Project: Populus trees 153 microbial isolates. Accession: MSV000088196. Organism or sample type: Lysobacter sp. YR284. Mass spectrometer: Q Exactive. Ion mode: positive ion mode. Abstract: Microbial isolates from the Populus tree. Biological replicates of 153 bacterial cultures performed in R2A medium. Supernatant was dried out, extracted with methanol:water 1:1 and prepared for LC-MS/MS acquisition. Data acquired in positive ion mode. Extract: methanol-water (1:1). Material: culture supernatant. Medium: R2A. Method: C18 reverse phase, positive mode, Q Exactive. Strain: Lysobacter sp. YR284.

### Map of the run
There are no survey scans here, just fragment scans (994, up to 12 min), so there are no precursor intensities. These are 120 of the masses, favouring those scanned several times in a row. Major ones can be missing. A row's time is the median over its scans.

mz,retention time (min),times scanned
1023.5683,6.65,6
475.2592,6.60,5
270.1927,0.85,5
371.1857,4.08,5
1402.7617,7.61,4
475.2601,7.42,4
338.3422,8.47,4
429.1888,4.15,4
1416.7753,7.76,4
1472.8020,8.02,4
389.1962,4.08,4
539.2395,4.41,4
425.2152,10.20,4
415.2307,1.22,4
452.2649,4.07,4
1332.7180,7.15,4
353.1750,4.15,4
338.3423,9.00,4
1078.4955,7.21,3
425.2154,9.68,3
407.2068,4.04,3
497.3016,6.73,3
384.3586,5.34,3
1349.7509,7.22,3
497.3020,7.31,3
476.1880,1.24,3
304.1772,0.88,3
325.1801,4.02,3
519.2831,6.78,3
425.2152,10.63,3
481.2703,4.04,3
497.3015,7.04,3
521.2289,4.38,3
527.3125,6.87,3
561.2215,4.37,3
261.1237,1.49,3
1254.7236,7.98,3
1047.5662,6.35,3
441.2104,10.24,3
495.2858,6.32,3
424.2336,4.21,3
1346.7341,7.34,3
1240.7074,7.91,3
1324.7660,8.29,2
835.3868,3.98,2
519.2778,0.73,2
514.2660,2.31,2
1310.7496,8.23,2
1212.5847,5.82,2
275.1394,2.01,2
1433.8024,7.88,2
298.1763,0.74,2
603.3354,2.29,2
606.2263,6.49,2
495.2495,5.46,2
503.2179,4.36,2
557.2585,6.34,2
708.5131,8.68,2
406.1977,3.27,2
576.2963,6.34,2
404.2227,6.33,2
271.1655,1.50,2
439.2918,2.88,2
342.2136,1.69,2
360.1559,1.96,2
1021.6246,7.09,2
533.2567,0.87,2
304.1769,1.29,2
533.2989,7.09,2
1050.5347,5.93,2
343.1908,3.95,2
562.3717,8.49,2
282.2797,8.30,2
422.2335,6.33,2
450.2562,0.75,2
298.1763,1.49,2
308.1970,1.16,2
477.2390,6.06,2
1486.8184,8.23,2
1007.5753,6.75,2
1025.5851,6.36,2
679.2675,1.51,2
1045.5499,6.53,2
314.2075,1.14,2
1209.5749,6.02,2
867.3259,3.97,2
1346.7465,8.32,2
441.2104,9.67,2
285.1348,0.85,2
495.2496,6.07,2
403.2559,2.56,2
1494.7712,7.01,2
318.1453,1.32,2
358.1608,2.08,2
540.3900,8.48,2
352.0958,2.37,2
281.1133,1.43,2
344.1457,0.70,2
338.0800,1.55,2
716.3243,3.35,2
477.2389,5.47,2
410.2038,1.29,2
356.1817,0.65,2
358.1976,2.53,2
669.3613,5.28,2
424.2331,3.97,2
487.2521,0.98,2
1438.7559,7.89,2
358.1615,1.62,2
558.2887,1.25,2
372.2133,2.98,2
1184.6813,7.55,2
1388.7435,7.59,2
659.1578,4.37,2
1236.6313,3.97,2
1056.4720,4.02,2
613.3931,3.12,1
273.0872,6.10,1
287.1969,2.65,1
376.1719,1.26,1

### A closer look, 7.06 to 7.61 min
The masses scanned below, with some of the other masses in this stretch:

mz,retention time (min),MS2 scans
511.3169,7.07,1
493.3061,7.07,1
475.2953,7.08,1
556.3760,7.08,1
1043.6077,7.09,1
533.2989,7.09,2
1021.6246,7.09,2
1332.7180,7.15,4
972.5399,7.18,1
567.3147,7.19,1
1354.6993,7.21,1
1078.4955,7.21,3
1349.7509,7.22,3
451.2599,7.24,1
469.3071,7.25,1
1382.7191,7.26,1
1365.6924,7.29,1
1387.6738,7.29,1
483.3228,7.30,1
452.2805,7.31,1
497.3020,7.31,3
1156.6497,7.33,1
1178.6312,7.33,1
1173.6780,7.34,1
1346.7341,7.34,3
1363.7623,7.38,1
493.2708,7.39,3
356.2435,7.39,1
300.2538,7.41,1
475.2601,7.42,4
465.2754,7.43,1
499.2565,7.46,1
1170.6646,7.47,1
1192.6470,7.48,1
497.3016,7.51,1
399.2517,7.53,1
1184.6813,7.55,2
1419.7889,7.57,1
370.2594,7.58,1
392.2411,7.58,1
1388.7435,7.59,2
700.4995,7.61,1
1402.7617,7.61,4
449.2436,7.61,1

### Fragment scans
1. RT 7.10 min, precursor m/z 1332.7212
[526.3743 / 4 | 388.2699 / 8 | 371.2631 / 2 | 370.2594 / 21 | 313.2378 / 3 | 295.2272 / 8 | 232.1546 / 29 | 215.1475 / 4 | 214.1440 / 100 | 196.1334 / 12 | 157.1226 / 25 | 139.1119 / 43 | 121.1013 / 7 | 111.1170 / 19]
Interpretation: By mass alone: 157.1226 C9H17O2+, 139.1119 C9H15O+, 121.1013 C9H13+, 111.1170 C8H15+.

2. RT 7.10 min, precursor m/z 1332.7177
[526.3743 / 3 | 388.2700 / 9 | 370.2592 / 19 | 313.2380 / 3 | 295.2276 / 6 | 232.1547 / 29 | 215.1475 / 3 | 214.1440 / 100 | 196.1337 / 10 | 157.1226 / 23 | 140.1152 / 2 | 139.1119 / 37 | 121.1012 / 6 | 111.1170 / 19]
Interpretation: By mass alone: 157.1226 C9H17O2+, 139.1119 C9H15O+, 121.1012 C9H13+, 111.1170 C8H15+.

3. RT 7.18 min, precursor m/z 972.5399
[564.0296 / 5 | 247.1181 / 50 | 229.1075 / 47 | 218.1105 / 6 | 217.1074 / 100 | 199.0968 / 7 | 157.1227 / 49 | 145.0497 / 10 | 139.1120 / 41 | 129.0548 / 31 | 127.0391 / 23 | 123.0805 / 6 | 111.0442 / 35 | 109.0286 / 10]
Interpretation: By mass alone: 157.1227 C9H17O2+, 145.0497 C6H9O4+, 139.1120 C9H15O+, 129.0548 C6H9O3+, 127.0391 C6H7O3+, 123.0805 C8H11O+, 111.0442 C6H7O2+, 109.0286 C6H5O2+.

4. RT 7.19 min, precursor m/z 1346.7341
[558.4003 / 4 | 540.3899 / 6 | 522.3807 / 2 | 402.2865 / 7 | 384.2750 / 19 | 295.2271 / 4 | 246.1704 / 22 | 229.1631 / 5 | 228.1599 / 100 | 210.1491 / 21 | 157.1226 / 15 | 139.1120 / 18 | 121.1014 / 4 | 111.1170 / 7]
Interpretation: By mass alone: 157.1226 C9H17O2+, 139.1120 C9H15O+, 111.1170 C8H15+.

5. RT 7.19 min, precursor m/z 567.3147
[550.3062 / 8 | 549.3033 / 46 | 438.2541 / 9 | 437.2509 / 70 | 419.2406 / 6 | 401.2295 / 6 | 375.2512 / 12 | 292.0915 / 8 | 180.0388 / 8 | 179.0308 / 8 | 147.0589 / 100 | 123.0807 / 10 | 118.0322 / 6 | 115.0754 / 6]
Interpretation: Losses from the precursor: H2O to 549.3033. By mass alone: 123.0807 C8H11O+, 115.0754 C6H11O2+.

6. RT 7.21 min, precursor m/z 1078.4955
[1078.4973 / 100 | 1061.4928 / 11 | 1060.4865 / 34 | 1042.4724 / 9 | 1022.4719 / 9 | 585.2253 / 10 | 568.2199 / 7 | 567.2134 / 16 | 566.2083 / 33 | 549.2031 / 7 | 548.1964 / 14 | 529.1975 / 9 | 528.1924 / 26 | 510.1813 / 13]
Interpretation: Losses from the precursor: H2O to 1060.4865, 2 H2O to 1042.4724.

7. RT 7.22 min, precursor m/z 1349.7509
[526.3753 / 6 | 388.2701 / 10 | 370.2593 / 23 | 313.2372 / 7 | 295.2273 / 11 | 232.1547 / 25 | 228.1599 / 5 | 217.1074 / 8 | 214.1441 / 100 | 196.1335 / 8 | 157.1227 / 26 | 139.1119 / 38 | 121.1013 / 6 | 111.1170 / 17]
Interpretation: By mass alone: 157.1227 C9H17O2+, 139.1119 C9H15O+, 121.1013 C9H13+, 111.1170 C8H15+.

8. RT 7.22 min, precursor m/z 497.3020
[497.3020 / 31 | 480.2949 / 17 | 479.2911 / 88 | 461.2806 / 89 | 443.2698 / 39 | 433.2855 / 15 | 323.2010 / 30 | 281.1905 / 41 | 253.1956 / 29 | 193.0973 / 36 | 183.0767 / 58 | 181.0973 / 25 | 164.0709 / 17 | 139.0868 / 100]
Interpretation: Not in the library, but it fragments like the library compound (CCC1C(C)CC2C3CC4=CCC(=O)c5c(O)[nH]c(c5O)CCCNC(=O)C=CCC4C3C3OC3C12) offset by +2.0157 = +H2. That gives C29H40N2O5 ([M+H]+). The scaffold is a hypothesis.
Assigned peaks: m/z 139.0868 C7H11N2O+ | m/z 164.0709 C9H10NO2+ | m/z 181.0973 C9H13N2O2+ | m/z 183.0767 C8H11N2O3+ | m/z 193.0973 C10H13N2O2+ | m/z 253.1956 C19H25+ | m/z 281.1905 C20H25O+ | m/z 323.2010 C22H27O2+ | m/z 433.2855 C28H37N2O2+ (CH2O2 + H2O lost) | m/z 443.2698 C29H35N2O2+ (3 H2O lost) | m/z 461.2806 C29H37N2O3+ (2 H2O lost) | m/z 479.2911 C29H39N2O4+ (H2O lost) | m/z 497.3020 precursor

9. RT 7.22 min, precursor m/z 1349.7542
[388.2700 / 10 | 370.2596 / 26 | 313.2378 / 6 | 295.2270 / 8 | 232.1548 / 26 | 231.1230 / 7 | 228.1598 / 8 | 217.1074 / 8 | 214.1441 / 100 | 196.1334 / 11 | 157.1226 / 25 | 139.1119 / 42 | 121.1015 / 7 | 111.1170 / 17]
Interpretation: By mass alone: 157.1226 C9H17O2+, 139.1119 C9H15O+, 121.1015 C9H13+, 111.1170 C8H15+.

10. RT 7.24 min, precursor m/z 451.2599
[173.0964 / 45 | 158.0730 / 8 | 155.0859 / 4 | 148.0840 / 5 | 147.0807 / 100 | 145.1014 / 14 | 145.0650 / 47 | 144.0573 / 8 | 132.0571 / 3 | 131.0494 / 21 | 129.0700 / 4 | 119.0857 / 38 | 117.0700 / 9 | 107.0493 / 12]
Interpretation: Tentative composition C27H35N2O4+. Estimated probability 0.59.
Assigned peaks: m/z 107.0493 C7H7O+ | m/z 117.0700 C9H9+ | m/z 119.0857 C9H11+ | m/z 129.0700 C10H9+ | m/z 131.0494 C9H7O+ | m/z 145.0650 C10H9O+ | m/z 145.1014 C11H13+ | m/z 147.0807 C10H11O+ | m/z 173.0964 C12H13O+

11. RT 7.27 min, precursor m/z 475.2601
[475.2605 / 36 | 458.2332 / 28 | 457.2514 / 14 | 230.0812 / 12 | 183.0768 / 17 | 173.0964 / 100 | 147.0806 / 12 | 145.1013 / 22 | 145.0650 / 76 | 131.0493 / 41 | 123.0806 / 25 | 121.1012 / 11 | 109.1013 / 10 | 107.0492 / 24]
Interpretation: Tentative composition C29H35N2O4+. Estimated probability 0.75.
Assigned peaks: m/z 107.0492 C7H7O+ | m/z 109.1013 C8H13+ | m/z 121.1012 C9H13+ | m/z 123.0806 C8H11O+ | m/z 131.0493 C9H7O+ | m/z 145.0650 C10H9O+ | m/z 145.1013 C11H13+ | m/z 147.0806 C10H11O+ | m/z 173.0964 C12H13O+ | m/z 183.0768 C8H11N2O3+ | m/z 230.0812 C13H12NO3+ | m/z 458.2332 C29H32NO4+ (NH3 lost) | m/z 475.2605 precursor

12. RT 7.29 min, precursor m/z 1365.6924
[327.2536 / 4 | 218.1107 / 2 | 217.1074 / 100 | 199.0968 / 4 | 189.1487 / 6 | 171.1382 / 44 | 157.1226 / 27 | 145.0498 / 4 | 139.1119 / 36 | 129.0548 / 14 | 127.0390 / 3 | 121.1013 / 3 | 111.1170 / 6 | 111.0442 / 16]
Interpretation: By mass alone: 171.1382 C10H19O2+, 157.1226 C9H17O2+, 139.1119 C9H15O+, 129.0548 C6H9O3+, 111.1170 C8H15+, 111.0442 C6H7O2+.

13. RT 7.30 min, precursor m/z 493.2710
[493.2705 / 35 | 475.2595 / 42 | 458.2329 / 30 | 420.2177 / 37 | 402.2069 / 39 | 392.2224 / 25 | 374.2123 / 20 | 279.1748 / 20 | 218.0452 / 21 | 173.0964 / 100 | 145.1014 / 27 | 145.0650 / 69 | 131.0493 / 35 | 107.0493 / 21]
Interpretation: Ion C29H37N2O5+, likely [M+H]+ of C29H36N2O5; structure open. Estimated probability 0.92.
Assigned peaks: m/z 107.0493 C7H7O+ | m/z 131.0493 C9H7O+ | m/z 145.0650 C10H9O+ | m/z 145.1014 C11H13+ | m/z 173.0964 C12H13O+ | m/z 218.0452 C11H8NO4+ | m/z 279.1748 C20H23O+ | m/z 374.2123 C25H28NO2+ | m/z 392.2224 C25H30NO3+ | m/z 402.2069 C26H28NO3+ (C3H9NO2 lost) | m/z 420.2177 C26H30NO4+ (C3H7NO lost) | m/z 458.2329 C29H32NO4+ (H2O + NH3 lost) | m/z 475.2595 C29H35N2O4+ (H2O lost) | m/z 493.2705 precursor

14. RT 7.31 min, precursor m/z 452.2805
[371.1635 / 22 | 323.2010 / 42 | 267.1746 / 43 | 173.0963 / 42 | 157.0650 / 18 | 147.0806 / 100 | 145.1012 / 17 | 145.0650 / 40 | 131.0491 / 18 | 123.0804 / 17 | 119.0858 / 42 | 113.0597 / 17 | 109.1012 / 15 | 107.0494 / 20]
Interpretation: Ranked ion formulas (unconfirmed): C28H38NO4+, score 0.66. If C28H38NO4+: assigned ions: 323.2010 C22H27O2+, 267.1746 C19H23O+, 173.0963 C12H13O+, 157.0650 C11H9O+, 147.0806 C10H11O+, 145.1012 C11H13+, 145.0650 C10H9O+, 131.0491 C9H7O+, 123.0804 C8H11O+, 119.0858 C9H11+, 113.0597 C6H9O2+, 109.1012 C8H13+, 107.0494 C7H7O+.

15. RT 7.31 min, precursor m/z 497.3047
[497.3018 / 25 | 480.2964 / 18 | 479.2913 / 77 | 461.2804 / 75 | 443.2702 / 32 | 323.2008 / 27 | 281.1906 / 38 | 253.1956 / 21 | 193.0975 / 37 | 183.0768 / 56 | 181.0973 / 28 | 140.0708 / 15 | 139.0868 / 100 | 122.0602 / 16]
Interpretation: By mass alone: 140.0708 C7H10NO2+, 139.0868 C7H11N2O+, 122.0602 C7H8NO+.

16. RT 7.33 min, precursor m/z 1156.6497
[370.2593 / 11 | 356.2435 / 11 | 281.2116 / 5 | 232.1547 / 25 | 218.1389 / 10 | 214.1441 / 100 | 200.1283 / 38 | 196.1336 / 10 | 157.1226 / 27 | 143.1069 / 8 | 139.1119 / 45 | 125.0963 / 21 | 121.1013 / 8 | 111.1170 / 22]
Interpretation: By mass alone: 157.1226 C9H17O2+, 143.1069 C8H15O2+, 139.1119 C9H15O+, 125.0963 C8H13O+, 121.1013 C9H13+, 111.1170 C8H15+.

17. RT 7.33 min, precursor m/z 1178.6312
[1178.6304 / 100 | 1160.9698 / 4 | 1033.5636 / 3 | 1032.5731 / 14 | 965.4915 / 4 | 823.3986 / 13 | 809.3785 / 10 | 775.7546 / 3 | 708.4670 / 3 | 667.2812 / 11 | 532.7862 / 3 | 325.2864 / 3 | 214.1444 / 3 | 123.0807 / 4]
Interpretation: Losses from the precursor: C6H10O4 to 1032.5731. By mass alone: 123.0807 C8H11O+.

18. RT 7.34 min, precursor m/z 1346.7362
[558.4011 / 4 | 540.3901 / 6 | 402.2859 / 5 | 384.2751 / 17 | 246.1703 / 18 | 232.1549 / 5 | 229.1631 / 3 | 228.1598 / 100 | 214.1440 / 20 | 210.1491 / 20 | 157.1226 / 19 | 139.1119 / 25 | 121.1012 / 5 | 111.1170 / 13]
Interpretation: By mass alone: 157.1226 C9H17O2+, 139.1119 C9H15O+, 111.1170 C8H15+.

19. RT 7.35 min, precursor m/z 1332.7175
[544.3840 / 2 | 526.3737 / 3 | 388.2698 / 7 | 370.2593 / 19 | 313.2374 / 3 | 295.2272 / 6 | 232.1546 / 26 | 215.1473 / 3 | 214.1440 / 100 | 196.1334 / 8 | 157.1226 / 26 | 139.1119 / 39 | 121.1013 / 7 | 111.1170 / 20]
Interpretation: By mass alone: 157.1226 C9H17O2+, 139.1119 C9H15O+, 121.1013 C9H13+, 111.1170 C8H15+.

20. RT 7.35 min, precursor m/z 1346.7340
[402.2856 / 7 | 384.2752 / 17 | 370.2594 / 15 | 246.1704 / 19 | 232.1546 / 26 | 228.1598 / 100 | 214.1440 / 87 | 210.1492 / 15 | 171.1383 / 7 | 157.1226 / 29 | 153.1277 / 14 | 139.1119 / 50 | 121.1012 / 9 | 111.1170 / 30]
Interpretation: By mass alone: 171.1383 C10H19O2+, 157.1226 C9H17O2+, 153.1277 C10H17O+, 139.1119 C9H15O+, 121.1012 C9H13+, 111.1170 C8H15+.

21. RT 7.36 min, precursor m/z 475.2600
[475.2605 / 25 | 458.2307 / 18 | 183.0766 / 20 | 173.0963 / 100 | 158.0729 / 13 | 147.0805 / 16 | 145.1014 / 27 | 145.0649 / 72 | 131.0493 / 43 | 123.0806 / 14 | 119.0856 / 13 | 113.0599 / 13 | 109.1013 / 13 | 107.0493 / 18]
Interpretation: Tentative composition C29H35N2O4+. Estimated probability 0.75.
Assigned peaks: m/z 107.0493 C7H7O+ | m/z 109.1013 C8H13+ | m/z 113.0599 C6H9O2+ | m/z 119.0856 C9H11+ | m/z 123.0806 C8H11O+ | m/z 131.0493 C9H7O+ | m/z 145.0649 C10H9O+ | m/z 145.1014 C11H13+ | m/z 147.0805 C10H11O+ | m/z 158.0729 C11H10O+• | m/z 173.0963 C12H13O+ | m/z 183.0766 C8H11N2O3+ | m/z 475.2605 precursor

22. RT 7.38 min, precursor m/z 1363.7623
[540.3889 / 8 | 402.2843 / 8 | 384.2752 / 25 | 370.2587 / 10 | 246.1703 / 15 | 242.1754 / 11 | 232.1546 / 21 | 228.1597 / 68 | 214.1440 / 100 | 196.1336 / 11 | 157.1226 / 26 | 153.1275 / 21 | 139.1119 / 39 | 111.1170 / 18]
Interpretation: By mass alone: 157.1226 C9H17O2+, 153.1275 C10H17O+, 139.1119 C9H15O+, 111.1170 C8H15+.

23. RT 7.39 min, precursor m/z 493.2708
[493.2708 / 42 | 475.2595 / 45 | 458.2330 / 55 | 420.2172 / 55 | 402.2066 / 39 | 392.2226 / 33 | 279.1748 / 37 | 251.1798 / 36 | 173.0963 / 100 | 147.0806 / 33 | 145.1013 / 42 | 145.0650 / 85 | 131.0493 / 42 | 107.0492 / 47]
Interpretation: Ion C29H37N2O5+, likely [M+H]+ of C29H36N2O5; structure open. Estimated probability 0.94.
Assigned peaks: m/z 107.0492 C7H7O+ | m/z 131.0493 C9H7O+ | m/z 145.0650 C10H9O+ | m/z 145.1013 C11H13+ | m/z 147.0806 C10H11O+ | m/z 173.0963 C12H13O+ | m/z 251.1798 C19H23+ | m/z 279.1748 C20H23O+ | m/z 392.2226 C25H30NO3+ | m/z 402.2066 C26H28NO3+ (C3H9NO2 lost) | m/z 420.2172 C26H30NO4+ (C3H7NO lost) | m/z 458.2330 C29H32NO4+ (H2O + NH3 lost) | m/z 475.2595 C29H35N2O4+ (H2O lost) | m/z 493.2708 precursor

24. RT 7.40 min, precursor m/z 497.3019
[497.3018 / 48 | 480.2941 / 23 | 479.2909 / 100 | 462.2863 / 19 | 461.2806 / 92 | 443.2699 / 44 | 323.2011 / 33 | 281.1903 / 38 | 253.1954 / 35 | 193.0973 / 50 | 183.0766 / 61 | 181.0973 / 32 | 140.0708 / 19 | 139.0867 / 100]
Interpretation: Ion C29H41N2O5+, likely [M+H]+ of C29H40N2O5; structure open. Estimated probability 0.97.
Assigned peaks: m/z 139.0867 C7H11N2O+ | m/z 140.0708 C7H10NO2+ | m/z 181.0973 C9H13N2O2+ | m/z 183.0766 C8H11N2O3+ | m/z 193.0973 C10H13N2O2+ | m/z 253.1954 C19H25+ | m/z 281.1903 C20H25O+ | m/z 323.2011 C22H27O2+ | m/z 443.2699 C29H35N2O2+ (3 H2O lost) | m/z 461.2806 C29H37N2O3+ (2 H2O lost) | m/z 479.2909 C29H39N2O4+ (H2O lost) | m/z 497.3018 precursor

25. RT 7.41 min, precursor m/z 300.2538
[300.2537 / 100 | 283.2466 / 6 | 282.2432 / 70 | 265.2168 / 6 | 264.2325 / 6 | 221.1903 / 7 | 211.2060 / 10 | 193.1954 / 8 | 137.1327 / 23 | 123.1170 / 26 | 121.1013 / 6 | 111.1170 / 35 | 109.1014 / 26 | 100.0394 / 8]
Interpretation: Ion C17H34NO3+, likely [M+H]+ of C17H33NO3; structure open. Estimated probability 0.82.
Assigned peaks: m/z 100.0394 C4H6NO2+ | m/z 109.1014 C8H13+ | m/z 111.1170 C8H15+ | m/z 121.1013 C9H13+ | m/z 123.1170 C9H15+ | m/z 137.1327 C10H17+ | m/z 193.1954 C14H25+ | m/z 211.2060 C14H27O+ (C3H7NO2 lost) | m/z 221.1903 C15H25O+ | m/z 264.2325 C17H30NO+ (2 H2O lost) | m/z 265.2168 C17H29O2+ (H2O + NH3 lost) | m/z 282.2432 C17H32NO2+ (H2O lost) | m/z 300.2537 precursor

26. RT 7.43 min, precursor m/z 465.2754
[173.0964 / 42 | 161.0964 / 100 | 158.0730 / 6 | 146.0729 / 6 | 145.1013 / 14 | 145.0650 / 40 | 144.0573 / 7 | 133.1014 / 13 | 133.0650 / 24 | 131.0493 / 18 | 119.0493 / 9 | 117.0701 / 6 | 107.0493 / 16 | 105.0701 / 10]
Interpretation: Tentative composition C28H37N2O4+. Estimated probability 0.57.
Assigned peaks: m/z 105.0701 C8H9+ | m/z 107.0493 C7H7O+ | m/z 117.0701 C9H9+ | m/z 119.0493 C8H7O+ | m/z 131.0493 C9H7O+ | m/z 133.0650 C9H9O+ | m/z 133.1014 C10H13+ | m/z 145.0650 C10H9O+ | m/z 145.1013 C11H13+ | m/z 161.0964 C11H13O+ | m/z 173.0964 C12H13O+

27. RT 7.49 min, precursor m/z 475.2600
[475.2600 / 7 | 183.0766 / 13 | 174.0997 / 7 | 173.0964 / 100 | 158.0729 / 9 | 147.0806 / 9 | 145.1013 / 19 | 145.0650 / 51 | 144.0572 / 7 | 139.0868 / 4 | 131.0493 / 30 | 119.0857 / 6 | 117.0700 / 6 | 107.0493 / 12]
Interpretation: Tentative composition C29H35N2O4+. Estimated probability 0.75.
Assigned peaks: m/z 107.0493 C7H7O+ | m/z 117.0700 C9H9+ | m/z 119.0857 C9H11+ | m/z 131.0493 C9H7O+ | m/z 145.0650 C10H9O+ | m/z 145.1013 C11H13+ | m/z 147.0806 C10H11O+ | m/z 173.0964 C12H13O+ | m/z 183.0766 C8H11N2O3+ | m/z 475.2600 precursor

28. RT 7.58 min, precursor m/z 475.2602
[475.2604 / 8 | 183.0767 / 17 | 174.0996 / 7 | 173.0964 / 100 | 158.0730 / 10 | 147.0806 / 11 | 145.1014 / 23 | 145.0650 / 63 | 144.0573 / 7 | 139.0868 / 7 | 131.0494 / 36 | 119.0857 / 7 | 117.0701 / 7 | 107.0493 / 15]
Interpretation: Tentative composition C29H35N2O4+. Estimated probability 0.75.
Assigned peaks: m/z 107.0493 C7H7O+ | m/z 117.0701 C9H9+ | m/z 119.0857 C9H11+ | m/z 131.0494 C9H7O+ | m/z 139.0868 C7H11N2O+ | m/z 145.0650 C10H9O+ | m/z 145.1014 C11H13+ | m/z 147.0806 C10H11O+ | m/z 173.0964 C12H13O+ | m/z 183.0767 C8H11N2O3+ | m/z 475.2604 precursor

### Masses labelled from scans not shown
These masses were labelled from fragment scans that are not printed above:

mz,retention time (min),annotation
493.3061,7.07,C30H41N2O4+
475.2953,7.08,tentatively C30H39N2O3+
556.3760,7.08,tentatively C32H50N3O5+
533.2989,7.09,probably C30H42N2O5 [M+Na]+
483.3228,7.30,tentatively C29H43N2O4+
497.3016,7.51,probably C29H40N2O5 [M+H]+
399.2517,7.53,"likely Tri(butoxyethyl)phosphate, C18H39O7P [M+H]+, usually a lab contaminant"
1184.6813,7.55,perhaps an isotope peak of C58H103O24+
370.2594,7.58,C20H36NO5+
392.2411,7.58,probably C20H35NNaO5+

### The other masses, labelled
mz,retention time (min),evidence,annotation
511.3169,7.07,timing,probably [M+H]+ of the molecule that gives 533.2989 (C30H42N2O5)
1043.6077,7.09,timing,probably [2M+Na]+ of the molecule that gives 533.2989 (C30H42N2O5)
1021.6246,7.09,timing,probably [2M+H]+ of the molecule that gives 533.2989 (C30H42N2O5)
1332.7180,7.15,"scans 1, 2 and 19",unlabelled
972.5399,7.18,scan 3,unlabelled
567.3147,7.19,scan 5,unlabelled
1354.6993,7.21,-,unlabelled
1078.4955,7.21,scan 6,unlabelled
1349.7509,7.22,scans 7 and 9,unlabelled
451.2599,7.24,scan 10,tentatively C27H35N2O4+
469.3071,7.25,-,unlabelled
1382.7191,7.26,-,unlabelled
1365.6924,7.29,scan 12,unlabelled
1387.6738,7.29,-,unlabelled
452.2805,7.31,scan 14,unlabelled
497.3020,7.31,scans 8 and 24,probably C29H40N2O5 [M+H]+
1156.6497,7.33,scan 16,unlabelled
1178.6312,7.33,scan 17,unlabelled
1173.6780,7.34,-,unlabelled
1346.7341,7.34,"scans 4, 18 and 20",unlabelled
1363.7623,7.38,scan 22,unlabelled
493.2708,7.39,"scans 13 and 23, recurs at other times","probably C29H36N2O5 [M+H]+ (perhaps background, or a peak's tail)"
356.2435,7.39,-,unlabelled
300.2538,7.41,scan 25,probably C17H33NO3 [M+H]+
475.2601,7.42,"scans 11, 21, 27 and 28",tentatively C29H35N2O4+
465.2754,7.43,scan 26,tentatively C28H37N2O4+
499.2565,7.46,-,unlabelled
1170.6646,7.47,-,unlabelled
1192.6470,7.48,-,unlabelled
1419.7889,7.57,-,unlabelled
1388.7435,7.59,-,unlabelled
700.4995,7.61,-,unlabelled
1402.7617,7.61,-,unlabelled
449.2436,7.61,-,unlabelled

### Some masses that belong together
- At 7.09 min, 4 masses probably come from one molecule, C30H42N2O5: 533.2989 [M+Na]+, 511.3169 [M+H]+, 1021.6246 [2M+H]+ and 1043.6077 [2M+Na]+.